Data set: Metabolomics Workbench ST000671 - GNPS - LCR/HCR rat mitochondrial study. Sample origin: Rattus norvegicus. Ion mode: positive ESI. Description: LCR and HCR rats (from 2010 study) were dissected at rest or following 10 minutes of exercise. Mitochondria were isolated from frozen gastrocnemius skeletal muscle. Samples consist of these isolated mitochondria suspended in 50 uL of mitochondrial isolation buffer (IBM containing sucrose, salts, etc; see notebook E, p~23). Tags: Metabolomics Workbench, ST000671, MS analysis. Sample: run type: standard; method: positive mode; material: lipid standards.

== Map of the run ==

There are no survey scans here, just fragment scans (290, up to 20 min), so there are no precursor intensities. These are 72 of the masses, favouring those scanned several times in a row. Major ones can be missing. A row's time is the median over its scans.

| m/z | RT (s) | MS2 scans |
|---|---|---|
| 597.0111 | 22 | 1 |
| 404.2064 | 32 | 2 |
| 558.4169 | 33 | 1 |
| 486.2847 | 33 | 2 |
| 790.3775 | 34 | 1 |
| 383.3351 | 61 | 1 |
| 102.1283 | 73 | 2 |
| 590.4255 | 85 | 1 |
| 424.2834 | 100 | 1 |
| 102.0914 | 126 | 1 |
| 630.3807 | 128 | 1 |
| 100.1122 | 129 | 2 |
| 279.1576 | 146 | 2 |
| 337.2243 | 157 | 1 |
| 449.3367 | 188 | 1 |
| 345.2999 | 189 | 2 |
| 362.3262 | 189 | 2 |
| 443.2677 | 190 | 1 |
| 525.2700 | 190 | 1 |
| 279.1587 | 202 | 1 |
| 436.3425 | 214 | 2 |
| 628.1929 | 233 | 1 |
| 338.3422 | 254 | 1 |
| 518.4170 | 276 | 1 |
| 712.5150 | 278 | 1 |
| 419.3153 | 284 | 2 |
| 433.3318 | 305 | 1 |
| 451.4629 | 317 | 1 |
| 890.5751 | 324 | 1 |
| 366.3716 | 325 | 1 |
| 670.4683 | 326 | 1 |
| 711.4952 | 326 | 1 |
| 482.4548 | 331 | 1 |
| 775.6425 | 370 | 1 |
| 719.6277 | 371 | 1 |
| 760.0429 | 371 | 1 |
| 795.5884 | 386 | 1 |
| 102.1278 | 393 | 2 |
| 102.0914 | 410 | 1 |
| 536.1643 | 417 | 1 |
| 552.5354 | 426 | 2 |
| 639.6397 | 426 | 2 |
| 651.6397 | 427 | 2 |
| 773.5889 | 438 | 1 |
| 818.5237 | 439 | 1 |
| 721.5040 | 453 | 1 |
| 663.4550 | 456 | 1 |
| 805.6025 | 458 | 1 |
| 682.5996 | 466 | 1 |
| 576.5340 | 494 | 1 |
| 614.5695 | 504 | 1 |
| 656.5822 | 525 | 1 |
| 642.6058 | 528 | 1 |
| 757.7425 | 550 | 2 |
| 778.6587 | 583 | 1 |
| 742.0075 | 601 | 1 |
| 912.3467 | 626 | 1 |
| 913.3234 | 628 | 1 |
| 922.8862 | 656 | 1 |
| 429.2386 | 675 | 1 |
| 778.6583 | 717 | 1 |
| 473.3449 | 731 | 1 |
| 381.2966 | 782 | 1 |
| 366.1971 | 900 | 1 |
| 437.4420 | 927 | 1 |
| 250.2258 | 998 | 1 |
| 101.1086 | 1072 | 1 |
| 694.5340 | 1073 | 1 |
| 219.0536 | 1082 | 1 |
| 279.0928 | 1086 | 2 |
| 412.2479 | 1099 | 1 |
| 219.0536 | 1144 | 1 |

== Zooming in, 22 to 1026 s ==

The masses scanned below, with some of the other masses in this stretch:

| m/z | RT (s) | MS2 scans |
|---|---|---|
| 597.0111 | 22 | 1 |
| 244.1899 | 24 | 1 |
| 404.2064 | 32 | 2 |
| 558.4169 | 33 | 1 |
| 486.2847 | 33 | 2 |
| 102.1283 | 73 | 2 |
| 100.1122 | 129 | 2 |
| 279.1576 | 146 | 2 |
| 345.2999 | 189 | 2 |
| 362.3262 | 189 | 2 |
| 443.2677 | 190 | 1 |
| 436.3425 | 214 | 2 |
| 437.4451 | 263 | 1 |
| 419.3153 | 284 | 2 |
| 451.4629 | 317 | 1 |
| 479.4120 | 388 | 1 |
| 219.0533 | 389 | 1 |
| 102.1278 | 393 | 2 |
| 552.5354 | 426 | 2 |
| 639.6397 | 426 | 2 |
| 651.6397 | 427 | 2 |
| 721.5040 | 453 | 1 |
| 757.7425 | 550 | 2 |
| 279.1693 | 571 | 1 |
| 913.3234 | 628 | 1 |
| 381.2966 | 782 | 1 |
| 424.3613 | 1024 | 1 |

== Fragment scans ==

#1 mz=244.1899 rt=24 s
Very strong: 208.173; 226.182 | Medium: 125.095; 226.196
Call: Ion C13H26NO3+, likely [M+H]+ of C13H25NO3; structure open. Estimated probability 0.82.
Assigned peaks: 125.095: C8H13O+ loss of C5H13NO2; 226.182: C13H24NO2+ loss of H2O

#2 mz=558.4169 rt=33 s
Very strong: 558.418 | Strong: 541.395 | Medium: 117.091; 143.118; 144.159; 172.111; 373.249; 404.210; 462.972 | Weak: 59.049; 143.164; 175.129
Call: Neutral losses: NH3 to 541.395. By mass alone: 59.049 C3H7O+. No confident formula. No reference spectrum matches.

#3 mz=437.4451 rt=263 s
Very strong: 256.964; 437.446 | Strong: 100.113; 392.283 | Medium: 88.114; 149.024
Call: Ion formula probably C28H57N2O+. A better scan would help confirm this.

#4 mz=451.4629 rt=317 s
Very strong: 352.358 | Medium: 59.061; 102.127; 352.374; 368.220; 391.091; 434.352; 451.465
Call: By mass alone: 102.127 C6H16N+, 59.061 C2H7N2+. Tentative formulas, best first: C29H59N2O+, score 0.30. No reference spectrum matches.

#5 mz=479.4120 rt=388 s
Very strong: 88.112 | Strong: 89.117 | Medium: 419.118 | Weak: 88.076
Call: Ion formula probably C30H55O4+. May be an in-source fragment.

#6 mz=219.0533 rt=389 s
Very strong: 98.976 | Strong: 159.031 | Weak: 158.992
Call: Likely metal adduct ion. Estimated probability 0.60.

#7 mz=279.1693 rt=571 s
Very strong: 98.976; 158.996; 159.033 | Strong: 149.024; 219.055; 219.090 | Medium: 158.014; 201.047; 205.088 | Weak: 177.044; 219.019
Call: Ion formula probably C15H23N2O3+. The call may need more than this one scan. Some main peaks are unassigned, so the spectrum may be mixed.

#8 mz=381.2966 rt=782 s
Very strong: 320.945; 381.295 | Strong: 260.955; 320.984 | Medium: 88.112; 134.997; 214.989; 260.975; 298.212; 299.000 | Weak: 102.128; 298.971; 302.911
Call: By mass alone: 102.128 C6H16N+, 88.112 C5H14N+. No confident formula. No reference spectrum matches.

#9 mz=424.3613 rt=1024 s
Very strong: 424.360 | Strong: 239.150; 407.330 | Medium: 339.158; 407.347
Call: Ion formula probably C22H50NO6+. The call may need more than this one scan.

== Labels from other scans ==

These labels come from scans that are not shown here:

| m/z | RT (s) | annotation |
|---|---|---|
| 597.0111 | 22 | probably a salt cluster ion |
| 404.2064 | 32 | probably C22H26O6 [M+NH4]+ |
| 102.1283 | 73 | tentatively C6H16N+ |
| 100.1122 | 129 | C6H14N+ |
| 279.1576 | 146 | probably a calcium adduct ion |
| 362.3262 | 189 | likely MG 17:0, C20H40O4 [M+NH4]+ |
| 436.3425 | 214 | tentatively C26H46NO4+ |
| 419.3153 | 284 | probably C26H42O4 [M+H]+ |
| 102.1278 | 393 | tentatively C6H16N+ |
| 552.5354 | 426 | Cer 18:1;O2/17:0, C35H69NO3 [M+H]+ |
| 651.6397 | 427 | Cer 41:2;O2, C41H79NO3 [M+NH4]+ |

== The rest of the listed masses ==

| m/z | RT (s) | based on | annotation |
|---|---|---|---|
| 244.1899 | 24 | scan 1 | probably C13H25NO3 [M+H]+ |
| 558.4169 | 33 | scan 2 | unassigned |
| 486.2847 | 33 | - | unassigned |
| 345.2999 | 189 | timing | probably [M+H]+ of the molecule that gives 362.3262 (likely MG 17:0) |
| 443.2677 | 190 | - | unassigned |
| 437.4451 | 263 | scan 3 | tentatively C28H57N2O+ |
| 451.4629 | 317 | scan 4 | unassigned |
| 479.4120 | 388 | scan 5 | tentatively C30H55O4+ |
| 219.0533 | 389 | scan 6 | probably a metal adduct ion |
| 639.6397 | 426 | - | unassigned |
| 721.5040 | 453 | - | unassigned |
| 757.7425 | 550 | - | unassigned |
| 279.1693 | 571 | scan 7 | tentatively C15H23N2O3+ (the spectrum may be mixed) |
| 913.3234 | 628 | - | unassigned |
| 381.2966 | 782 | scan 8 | unassigned |
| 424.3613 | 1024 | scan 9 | tentatively C22H50NO6+ |

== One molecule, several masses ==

- At 189 s, 2 masses probably come from one molecule, likely MG 17:0 (C20H40O4): 362.3262 [M+NH4]+ and 345.2999 [M+H]+.